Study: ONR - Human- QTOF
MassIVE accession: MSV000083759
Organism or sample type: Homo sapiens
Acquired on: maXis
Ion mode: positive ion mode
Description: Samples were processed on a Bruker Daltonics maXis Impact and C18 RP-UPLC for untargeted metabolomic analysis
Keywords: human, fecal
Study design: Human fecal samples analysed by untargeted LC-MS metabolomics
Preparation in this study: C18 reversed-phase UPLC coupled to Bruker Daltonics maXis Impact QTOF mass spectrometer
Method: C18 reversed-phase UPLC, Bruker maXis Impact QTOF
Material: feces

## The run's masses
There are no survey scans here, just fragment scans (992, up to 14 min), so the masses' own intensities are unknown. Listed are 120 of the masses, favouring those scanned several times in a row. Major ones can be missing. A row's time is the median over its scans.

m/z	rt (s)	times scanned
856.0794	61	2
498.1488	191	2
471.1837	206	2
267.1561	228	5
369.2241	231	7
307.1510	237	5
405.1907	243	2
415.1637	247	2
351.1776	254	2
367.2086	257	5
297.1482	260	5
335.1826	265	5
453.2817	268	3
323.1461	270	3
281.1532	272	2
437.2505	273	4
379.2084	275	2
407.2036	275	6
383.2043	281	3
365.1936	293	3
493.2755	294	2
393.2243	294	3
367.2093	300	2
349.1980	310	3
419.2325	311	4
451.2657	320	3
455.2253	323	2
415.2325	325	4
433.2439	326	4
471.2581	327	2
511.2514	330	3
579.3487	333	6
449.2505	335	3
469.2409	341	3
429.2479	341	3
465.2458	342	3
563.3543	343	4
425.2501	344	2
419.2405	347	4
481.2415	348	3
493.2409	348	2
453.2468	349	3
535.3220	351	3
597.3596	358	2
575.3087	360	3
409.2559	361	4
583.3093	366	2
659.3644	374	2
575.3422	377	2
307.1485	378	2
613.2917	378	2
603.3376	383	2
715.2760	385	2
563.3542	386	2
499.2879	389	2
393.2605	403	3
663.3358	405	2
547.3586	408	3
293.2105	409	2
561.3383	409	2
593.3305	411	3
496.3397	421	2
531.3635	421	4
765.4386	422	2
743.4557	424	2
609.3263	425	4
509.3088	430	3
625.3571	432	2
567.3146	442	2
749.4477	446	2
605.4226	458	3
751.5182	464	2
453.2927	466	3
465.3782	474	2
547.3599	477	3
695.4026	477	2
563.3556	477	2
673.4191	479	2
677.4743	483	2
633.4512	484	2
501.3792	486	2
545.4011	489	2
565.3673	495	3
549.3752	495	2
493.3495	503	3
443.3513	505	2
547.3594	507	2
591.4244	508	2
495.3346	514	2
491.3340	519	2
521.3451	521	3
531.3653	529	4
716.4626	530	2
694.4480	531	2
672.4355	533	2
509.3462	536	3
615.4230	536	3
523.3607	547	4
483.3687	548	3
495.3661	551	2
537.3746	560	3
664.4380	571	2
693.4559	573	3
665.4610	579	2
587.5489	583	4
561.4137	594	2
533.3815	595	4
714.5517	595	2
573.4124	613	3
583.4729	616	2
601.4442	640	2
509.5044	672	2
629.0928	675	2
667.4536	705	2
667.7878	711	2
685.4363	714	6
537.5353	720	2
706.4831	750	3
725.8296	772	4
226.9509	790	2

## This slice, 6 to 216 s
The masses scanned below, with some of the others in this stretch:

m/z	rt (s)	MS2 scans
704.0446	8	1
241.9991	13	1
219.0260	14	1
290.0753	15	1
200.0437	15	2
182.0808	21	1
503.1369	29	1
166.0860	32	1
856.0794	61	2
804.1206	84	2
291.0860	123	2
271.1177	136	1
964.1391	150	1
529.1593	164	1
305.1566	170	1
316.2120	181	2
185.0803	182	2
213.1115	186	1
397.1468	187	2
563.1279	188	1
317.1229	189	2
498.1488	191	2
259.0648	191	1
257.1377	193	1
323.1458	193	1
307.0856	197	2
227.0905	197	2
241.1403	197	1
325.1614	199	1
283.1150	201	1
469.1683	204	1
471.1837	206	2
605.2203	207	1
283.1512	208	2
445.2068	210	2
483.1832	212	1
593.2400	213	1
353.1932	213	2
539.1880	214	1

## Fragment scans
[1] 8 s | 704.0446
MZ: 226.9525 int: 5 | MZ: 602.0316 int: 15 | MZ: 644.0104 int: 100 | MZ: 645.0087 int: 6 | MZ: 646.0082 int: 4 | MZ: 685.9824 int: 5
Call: No confident match or formula.

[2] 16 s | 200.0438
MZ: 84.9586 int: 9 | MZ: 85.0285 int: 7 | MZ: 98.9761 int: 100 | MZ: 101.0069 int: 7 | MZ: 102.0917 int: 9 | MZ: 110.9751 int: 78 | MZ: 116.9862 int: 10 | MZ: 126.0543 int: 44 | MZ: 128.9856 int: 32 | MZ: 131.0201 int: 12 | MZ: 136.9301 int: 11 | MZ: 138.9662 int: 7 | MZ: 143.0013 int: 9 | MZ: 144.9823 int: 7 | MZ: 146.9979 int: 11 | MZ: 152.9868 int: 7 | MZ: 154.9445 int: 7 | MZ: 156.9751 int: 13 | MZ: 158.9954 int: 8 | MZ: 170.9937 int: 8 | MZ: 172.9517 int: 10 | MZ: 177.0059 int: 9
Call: Reads as calcium adduct ion (CaC3H14NO6+). Confidence 0.64.

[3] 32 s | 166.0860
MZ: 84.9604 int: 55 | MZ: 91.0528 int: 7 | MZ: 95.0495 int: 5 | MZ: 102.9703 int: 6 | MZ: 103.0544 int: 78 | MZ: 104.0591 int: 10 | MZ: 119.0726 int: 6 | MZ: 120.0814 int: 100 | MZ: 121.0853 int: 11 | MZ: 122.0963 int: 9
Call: [M+H]+ of C9H11NO2, probably Phenylalanine, NC(Cc1ccccc1)C(=O)O. Confidence 0.81.
Candidates for C9H11NO2 [M+H]+, with the chance of each: Phenylalanine, NC(Cc1ccccc1)C(=O)O 0.81; not listed 0.19
Annotated peaks: 122.0963: C8H12N+ loss of CO2; 120.0814: C8H10N+ phenylalanine immonium; 103.0544: C8H7+ loss of CH5NO2; 95.0495: C6H7O+ loss of C3H5NO

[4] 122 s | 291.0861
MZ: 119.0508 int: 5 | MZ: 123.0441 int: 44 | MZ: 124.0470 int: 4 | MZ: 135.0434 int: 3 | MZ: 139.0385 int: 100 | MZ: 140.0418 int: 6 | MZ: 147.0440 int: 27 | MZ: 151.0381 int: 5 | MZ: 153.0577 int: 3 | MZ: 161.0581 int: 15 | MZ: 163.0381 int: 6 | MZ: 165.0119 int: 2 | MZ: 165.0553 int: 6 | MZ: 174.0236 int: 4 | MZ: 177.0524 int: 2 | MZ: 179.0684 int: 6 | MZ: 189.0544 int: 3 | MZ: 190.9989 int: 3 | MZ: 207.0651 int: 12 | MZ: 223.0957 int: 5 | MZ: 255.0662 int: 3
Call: Neutral formula C15H14O6 ([M+H]+); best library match epicatechin, SMILES C1(O)Cc2c(O)cc(O)cc2OC1c1ccc(O)c(O)c1. Could also be 3`,4,4`,5,7-Pentahydroxyflavan (Oc1cc(O)c2c(c1)OC(c1ccc(O)c(O)c1)CC2O). Compound class: Flavonoids.
Annotated peaks: 207.0651: C11H11O4+ loss of C4H4O2; 189.0544: C11H9O3+; 165.0553: C9H9O3+; 163.0381: C9H7O3+; 151.0381: C8H7O3+; 147.0440: C9H7O2+; 139.0385: C7H7O3+; 135.0434: C8H7O2+; 123.0441: C7H7O2+

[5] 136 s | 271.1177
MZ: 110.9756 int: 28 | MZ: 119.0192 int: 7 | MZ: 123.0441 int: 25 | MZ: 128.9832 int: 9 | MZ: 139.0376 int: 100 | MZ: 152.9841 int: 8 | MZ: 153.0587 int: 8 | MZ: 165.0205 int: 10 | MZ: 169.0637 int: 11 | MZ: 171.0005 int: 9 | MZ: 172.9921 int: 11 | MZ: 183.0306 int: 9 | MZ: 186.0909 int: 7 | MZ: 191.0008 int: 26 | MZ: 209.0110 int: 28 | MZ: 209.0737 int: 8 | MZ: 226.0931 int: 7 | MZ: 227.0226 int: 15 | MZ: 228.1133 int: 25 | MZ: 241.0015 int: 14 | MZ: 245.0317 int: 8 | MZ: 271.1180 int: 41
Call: Reads as calcium adduct ion (CaC8H22N3O3Na+). Confidence 0.61.

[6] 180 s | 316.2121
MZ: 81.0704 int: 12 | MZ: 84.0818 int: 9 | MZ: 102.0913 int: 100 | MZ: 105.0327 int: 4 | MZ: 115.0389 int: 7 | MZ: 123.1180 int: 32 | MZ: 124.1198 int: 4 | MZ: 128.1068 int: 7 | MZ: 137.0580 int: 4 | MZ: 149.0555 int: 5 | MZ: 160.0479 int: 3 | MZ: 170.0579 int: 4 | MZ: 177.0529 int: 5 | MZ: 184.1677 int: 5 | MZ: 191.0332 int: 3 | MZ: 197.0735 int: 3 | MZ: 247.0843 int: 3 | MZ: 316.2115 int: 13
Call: Best ion formula, uncertain: C16H30NO5+. The call may need more than this one scan. Confidence 0.53.
Annotated peaks: 316.2115: precursor; 128.1068: C7H14NO+; 115.0389: C5H7O3+; 105.0327: C7H5O+; 102.0913: C5H12NO+; 81.0704: C6H9+

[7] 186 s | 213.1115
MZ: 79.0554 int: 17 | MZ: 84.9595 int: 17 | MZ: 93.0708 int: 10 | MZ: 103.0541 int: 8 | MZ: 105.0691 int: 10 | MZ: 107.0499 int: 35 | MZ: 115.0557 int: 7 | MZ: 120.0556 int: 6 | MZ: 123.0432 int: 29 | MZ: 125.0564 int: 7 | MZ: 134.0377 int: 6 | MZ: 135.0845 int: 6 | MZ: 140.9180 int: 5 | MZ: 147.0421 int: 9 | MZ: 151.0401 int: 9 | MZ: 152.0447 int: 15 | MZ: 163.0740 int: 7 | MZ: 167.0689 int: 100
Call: Best ion formula, uncertain: C11H17O4+. This ion alone may not settle the call.

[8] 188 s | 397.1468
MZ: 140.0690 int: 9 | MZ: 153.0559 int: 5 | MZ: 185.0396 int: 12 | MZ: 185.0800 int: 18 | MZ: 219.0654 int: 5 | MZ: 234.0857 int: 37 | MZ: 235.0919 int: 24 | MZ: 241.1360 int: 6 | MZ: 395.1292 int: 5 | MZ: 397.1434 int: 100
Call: Not annotated.

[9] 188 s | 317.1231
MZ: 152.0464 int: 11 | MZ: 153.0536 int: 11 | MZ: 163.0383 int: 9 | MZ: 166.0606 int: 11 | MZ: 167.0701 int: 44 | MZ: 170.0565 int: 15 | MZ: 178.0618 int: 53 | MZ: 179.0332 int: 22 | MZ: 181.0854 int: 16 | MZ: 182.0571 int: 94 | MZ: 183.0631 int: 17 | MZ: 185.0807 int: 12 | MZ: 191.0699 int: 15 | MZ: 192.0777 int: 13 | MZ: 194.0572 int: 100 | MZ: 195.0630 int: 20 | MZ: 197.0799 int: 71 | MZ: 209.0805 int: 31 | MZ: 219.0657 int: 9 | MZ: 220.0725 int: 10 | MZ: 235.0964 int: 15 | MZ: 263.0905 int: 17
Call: Ion C14H21O8+, likely [M+H]+ of C14H20O8; structure open. Confidence 0.94.
Annotated peaks: 263.0905: C14H15O5+ loss of 3 H2O; 235.0964: C13H15O4+; 220.0725: C12H12O4+•; 219.0657: C12H11O4+; 209.0805: C11H13O4+; 197.0799: C10H13O4+; 194.0572: C10H10O4+•; 192.0777: C11H12O3+•; 191.0699: C11H11O3+; 185.0807: C9H13O4+; 182.0571: C9H10O4+•; 181.0854: C10H13O3+; 178.0618: C10H10O3+•; 170.0565: C8H10O4+•; 167.0701: C9H11O3+; 163.0383: C9H7O3+; 153.0536: C8H9O3+; 152.0464: C8H8O3+•

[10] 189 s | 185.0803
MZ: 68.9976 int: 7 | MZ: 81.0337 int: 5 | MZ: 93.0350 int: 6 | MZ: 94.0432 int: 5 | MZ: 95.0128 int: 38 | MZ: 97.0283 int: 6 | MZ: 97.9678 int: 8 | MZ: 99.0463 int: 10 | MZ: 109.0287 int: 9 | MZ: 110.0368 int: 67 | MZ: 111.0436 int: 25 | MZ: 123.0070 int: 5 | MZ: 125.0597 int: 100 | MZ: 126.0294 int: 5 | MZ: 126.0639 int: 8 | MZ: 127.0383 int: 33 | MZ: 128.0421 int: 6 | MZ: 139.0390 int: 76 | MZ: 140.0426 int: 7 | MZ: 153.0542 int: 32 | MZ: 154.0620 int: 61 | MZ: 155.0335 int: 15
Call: Composition C9H13O4+; not identified further. Confidence 1.00. Class: Phenols.
Annotated peaks: 155.0335: C7H7O4+ loss of C2H6; 154.0620: C8H10O3+•; 153.0542: C8H9O3+ loss of CH4O; 139.0390: C7H7O3+ loss of C2H6O; 127.0383: C6H7O3+ loss of C3H6O; 125.0597: C7H9O2+ loss of C2H4O2; 111.0436: C6H7O2+ loss of C3H6O2; 110.0368: C6H6O2+•; 109.0287: C6H5O2+ loss of C3H8O2; 97.0283: C5H5O2+ loss of C4H8O2; 95.0128: C5H3O2+ loss of C4H10O2; 81.0337: C5H5O+; 68.9976: C3HO2+

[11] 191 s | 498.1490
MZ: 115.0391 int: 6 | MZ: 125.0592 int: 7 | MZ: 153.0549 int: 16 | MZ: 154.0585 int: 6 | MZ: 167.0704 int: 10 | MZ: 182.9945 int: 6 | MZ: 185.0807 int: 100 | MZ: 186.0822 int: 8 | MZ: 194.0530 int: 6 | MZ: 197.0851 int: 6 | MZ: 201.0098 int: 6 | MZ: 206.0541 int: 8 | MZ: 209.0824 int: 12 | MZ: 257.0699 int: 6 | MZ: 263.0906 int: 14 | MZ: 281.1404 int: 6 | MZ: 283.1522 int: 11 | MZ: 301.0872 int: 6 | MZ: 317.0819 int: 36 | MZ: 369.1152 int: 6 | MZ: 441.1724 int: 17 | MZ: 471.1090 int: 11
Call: Small ions: 167.0704 C9H11O3+, 153.0549 C8H9O3+, 115.0391 C5H7O3+.

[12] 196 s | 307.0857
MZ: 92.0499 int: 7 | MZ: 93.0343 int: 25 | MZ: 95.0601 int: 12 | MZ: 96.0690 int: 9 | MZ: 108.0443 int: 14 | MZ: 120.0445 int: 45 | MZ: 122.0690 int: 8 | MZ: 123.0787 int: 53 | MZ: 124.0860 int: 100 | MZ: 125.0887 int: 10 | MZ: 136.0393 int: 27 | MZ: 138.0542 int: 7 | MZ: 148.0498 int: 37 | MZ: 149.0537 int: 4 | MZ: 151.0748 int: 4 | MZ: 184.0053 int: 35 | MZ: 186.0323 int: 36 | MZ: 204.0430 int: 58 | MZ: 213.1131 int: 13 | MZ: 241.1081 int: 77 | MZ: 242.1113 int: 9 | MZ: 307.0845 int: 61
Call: [M+H]+ of C13H14N4O3S, probably Cc1cc(C)nc(NS(=O)(=O)c2ccc(NC=O)cc2)n1. Confidence 0.72.
Candidates for C13H14N4O3S [M+H]+, with the chance of each: Cc1cc(C)nc(NS(=O)(=O)c2ccc(NC=O)cc2)n1 0.72; not listed 0.28
Annotated peaks: 307.0845: precursor; 241.1081: C13H13N4O+ loss of H2O2S; 213.1131: C12H13N4+ loss of CH2O3S; 186.0323: C6H8N3O2S+ (*S(=O)(=O)Nc1nc(C)cc(C)n1); 184.0053: C7H6NO3S+ (*S(=O)(=O)c1ccc(NC=O)cc1); 151.0748: C9H11O2+; 148.0498: C7H6N3O+; 138.0542: C7H8NO2+; 136.0393: C7H6NO2+; 124.0860: C6H10N3+ (*Nc1nc(C)cc(C)n1); 123.0787: C6H9N3+•; 120.0445: C7H6NO+ (*c1ccc(NC=O)cc1); 108.0443: C6H6NO+; 95.0601: C5H7N2+; 93.0343: C6H5O+; 92.0499: C6H6N+

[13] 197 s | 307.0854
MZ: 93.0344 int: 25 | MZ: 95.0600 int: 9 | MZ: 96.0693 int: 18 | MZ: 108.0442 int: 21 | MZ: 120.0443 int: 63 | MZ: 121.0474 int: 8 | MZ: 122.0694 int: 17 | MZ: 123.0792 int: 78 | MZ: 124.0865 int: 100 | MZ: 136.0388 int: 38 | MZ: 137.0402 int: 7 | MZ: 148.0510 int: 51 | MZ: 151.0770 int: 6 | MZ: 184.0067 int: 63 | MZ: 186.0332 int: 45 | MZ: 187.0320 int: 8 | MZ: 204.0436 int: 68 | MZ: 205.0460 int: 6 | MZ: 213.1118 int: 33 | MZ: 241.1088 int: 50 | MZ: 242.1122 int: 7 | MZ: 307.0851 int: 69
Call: [M+H]+ of C13H14N4O3S, probably Cc1cc(C)nc(NS(=O)(=O)c2ccc(NC=O)cc2)n1. Confidence 0.72. Class: Benzene and substituted derivatives.
Candidates for C13H14N4O3S [M+H]+, with the chance of each: Cc1cc(C)nc(NS(=O)(=O)c2ccc(NC=O)cc2)n1 0.72; not listed 0.28
Annotated peaks: 307.0851: precursor; 241.1088: C13H13N4O+ loss of H2O2S; 204.0436: C6H10N3O3S+; 187.0320: C10H7N2S+; 186.0332: C6H8N3O2S+ (*S(=O)(=O)Nc1nc(C)cc(C)n1); 184.0067: C7H6NO3S+ (*S(=O)(=O)c1ccc(NC=O)cc1); 148.0510: C7H6N3O+; 136.0388: C7H6NO2+; 124.0865: C6H10N3+ (*Nc1nc(C)cc(C)n1); 123.0792: C6H9N3+•; 120.0443: C7H6NO+ (*c1ccc(NC=O)cc1); 108.0442: C6H6NO+; 95.0600: C5H7N2+; 93.0344: C6H5O+

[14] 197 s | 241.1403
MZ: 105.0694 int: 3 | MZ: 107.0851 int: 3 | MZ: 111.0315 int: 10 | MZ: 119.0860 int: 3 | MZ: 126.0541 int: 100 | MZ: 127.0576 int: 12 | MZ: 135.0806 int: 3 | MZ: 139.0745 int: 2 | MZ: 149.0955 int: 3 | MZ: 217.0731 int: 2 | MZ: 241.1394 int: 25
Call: Unknown.

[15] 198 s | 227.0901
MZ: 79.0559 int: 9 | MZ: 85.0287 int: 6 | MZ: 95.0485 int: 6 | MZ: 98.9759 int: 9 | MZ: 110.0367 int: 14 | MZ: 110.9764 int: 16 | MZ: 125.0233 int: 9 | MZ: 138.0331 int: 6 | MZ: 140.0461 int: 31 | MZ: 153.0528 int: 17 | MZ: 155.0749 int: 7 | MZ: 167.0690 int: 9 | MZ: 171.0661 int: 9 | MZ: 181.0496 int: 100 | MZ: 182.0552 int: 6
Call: Best ion formula, uncertain: C11H15O5+. The call may need more than this one scan. Confidence 0.64.
Candidates for C11H14O5 [M+H]+, with the chance of each: COc1cc(C(=O)CCO)cc(OC)c1O 0.27; not listed 0.73
Annotated peaks: 181.0496: C9H9O4+ loss of C2H6O; 140.0461: C7H8O3+•; 125.0233: C6H5O3+; 110.0367: C6H6O2+•; 95.0485: C6H7O+; 85.0287: C4H5O2+

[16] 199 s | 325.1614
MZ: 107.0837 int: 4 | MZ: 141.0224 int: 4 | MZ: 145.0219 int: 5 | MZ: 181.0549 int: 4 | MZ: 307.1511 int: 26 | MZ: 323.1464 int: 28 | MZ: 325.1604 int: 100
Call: Best ion formula, uncertain: C15H26NaO6+.

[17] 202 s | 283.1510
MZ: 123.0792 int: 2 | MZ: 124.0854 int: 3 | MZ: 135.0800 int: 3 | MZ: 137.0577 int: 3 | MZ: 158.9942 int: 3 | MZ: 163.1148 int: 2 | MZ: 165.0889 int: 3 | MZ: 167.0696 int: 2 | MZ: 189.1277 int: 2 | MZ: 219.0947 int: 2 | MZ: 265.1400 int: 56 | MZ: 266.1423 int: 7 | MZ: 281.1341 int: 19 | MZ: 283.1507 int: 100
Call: Best ion formula, uncertain: C13H24NaO5+. Confidence 0.71.
Annotated peaks: 283.1507: precursor; 265.1400: C13H22NaO4+ loss of H2O; 189.1277: C13H17O+; 165.0889: C8H14NaO2+; 137.0577: C6H10NaO2+; 135.0800: C9H11O+

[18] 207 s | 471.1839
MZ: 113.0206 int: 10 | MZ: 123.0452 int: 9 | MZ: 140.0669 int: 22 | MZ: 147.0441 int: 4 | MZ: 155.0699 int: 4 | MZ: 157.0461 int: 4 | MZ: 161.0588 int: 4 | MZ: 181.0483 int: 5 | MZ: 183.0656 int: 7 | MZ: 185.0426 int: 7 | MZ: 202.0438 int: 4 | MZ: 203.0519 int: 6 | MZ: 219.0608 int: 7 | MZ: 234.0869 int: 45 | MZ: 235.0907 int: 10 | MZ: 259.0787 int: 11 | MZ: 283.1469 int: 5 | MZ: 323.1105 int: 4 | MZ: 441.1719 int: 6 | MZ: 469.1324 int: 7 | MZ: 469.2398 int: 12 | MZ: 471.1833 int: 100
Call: Ion C20H32NaO11+, likely [M+Na]+ of C20H32O11; structure open. A better scan would help confirm this. Confidence 0.87.
Candidates for C20H32O11 [M+Na]+, with the chance of each: COc1cc(OC(CO)COC2OC(CO)C(O)C(O)C2O)c(OC)cc1CCCO 0.25; COc1cc(CCCO)cc(OC)c1OC(CO)COC1OC(CO)C(O)C(O)C1O (in silico) 0.11; not listed 0.64
Annotated peaks: 471.1833: precursor; 441.1719: C19H30NaO10+ loss of CH2O; 323.1105: C14H20NaO7+; 259.0787: C9H16NaO7+; 234.0869: C11H15NaO4+•; 203.0519: C6H12NaO6+; 185.0426: C6H10NaO5+; 183.0656: C9H11O4+; 161.0588: C10H9O2+; 157.0461: C5H10NaO4+; 155.0699: C8H11O3+; 147.0441: C9H7O2+; 113.0206: C3H6NaO3+

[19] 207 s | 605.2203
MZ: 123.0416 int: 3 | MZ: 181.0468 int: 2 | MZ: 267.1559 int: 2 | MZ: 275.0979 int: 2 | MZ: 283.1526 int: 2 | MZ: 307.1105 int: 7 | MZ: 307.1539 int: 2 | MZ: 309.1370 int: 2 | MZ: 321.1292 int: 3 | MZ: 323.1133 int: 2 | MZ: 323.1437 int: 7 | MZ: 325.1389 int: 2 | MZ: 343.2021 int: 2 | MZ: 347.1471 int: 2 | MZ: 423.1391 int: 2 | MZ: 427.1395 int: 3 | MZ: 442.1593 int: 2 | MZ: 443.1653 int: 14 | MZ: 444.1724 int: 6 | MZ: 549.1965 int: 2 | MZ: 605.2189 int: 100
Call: Best ion formula, uncertain: C28H38NaO13+. Confidence 0.88.
Candidates for C28H38O13 [M+Na]+, with the chance of each: 5,5'-Dimethoxylariciresinol 4-O-glucoside, COc1cc(CC2COC(c3cc(OC)c(OC4OC(CO)C(O)C(O)C4O)c(OC)c3)C2CO)cc(OC)c1O 0.24; Tortoside B (Manglieside E), COc1cc(C2OCC(Cc3cc(OC)c(OC4OC(CO)C(O)C(O)C4O)c(OC)c3)C2CO)cc(OC)c1O 0.10; COc1cc(C2CC(CO)C(Cc3cc(OC)c(OC4OC(CO)C(O)C(O)C4O)c(OC)c3)O2)cc(OC)c1O 0.03; not listed 0.63
Annotated peaks: 605.2189: precursor; 549.1965: C27H33O12+; 442.1593: C22H27NaO8+•; 347.1471: C17H24NaO6+; 343.2021: C23H28NaO+; 323.1437: C24H19O+; 323.1133: C16H19O7+; 307.1539: C17H23O5+; 307.1105: C23H15O+; 283.1526: C13H24NaO5+; 275.0979: C8H19O10+; 267.1559: C13H24NaO4+; 181.0468: C7H10NaO4+; 123.0416: C5H8NaO2+

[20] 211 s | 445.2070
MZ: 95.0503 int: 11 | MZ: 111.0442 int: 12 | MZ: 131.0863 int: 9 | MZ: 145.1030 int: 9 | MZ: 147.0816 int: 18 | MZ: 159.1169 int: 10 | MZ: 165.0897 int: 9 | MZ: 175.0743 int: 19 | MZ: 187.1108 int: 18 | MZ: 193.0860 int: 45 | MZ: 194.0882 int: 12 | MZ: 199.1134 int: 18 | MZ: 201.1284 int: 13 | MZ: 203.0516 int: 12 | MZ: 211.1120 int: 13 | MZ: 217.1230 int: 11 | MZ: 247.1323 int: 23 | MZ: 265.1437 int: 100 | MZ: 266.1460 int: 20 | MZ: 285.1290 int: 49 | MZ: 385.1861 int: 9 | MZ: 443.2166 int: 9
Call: Tentatively dihydrophaseic acid 4-O-glucoside, CC(C=CC1(O)C2(C)COC1(C)CC(OC1OC(CO)C(O)C(O)C1O)C2)=CC(=O)O or a related isomer (C21H32O10, [M+H]+). Confidence 0.66. Class: Prenol lipids. A better scan would help confirm this.
Annotated peaks: 385.1861: C19H29O8+ loss of C2H4O2; 265.1437: C15H21O4+; 247.1323: C15H19O3+; 217.1230: C14H17O2+; 211.1120: C15H15O+; 193.0860: C11H13O3+; 187.1108: C13H15O+; 175.0743: C11H11O2+; 159.1169: C12H15+; 131.0863: C10H11+; 111.0442: C6H7O2+

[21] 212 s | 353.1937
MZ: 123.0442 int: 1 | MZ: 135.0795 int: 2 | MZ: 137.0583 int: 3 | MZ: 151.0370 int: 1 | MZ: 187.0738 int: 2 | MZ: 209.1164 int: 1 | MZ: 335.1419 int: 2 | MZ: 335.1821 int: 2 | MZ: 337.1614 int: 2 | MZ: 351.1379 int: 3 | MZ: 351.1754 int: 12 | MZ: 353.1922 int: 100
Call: Neutral losses: H2O to 335.1821. Small ions: 123.0442 C7H7O2+.

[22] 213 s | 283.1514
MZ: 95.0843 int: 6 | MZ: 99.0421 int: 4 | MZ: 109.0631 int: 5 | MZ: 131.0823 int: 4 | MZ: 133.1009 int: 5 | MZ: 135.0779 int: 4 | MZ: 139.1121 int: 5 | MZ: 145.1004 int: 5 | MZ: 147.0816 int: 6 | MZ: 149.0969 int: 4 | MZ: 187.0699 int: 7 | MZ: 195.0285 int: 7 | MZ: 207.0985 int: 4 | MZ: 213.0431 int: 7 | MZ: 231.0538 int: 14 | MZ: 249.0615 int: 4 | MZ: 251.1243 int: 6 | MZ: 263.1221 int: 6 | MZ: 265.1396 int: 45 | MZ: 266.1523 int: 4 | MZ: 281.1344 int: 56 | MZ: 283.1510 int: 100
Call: Best ion formula, uncertain: C13H24NaO5+.

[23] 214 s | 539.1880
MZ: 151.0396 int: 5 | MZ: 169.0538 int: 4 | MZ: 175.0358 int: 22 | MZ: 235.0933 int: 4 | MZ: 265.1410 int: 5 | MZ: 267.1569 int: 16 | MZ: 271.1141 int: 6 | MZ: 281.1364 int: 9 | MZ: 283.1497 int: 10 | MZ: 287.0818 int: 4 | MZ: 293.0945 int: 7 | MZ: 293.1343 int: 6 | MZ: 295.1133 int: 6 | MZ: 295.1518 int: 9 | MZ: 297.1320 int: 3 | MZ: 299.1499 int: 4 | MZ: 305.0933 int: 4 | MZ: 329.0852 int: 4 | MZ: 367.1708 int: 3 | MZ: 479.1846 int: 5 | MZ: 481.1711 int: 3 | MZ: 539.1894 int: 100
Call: Best ion formula, uncertain: C27H32NaO10+. Confidence 0.51.
Annotated peaks: 539.1894: precursor; 299.1499: C15H23O6+; 297.1320: C15H21O6+; 295.1518: C14H24NaO5+; 281.1364: C13H22NaO5+; 271.1141: C11H20NaO6+; 267.1569: C13H24NaO4+; 265.1410: C13H22NaO4+; 235.0933: C11H16NaO4+; 175.0358: C8H8NaO3+; 151.0396: C8H7O3+

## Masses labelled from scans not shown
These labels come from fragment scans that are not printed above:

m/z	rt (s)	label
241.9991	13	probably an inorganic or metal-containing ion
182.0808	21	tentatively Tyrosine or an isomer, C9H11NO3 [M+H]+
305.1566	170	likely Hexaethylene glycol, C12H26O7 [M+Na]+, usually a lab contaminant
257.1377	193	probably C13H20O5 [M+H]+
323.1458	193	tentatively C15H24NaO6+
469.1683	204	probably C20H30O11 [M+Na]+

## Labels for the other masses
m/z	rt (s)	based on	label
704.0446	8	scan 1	not assigned
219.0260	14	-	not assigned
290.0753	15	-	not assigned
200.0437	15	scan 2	probably a calcium adduct ion
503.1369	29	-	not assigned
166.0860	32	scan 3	likely Phenylalanine, C9H11NO2 [M+H]+
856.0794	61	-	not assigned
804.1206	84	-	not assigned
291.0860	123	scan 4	putatively epicatechin or an isomer, C15H14O6 [M+H]+
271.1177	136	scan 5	probably a calcium adduct ion
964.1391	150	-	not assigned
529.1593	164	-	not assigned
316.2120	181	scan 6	tentatively C16H30NO5+
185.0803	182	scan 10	C9H13O4+
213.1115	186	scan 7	tentatively C11H17O4+
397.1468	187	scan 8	not assigned
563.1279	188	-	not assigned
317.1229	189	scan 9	probably C14H20O8 [M+H]+
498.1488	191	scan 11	not assigned
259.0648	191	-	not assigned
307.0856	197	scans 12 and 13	likely Cc1cc(C)nc(NS(=O)(=O)c2ccc(NC=O)cc2)n1, C13H14N4O3S [M+H]+
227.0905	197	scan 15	tentatively C11H15O5+
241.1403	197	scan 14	not assigned
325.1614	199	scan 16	tentatively C15H26NaO6+
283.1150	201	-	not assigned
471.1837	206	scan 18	probably C20H32O11 [M+Na]+
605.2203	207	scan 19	tentatively C28H38NaO13+
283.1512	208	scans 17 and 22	tentatively C13H24NaO5+
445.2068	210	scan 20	tentatively dihydrophaseic acid 4-O-glucoside or an isomer, C21H32O10 [M+H]+
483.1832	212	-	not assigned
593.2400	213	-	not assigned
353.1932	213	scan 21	not assigned
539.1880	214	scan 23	tentatively C27H32NaO10+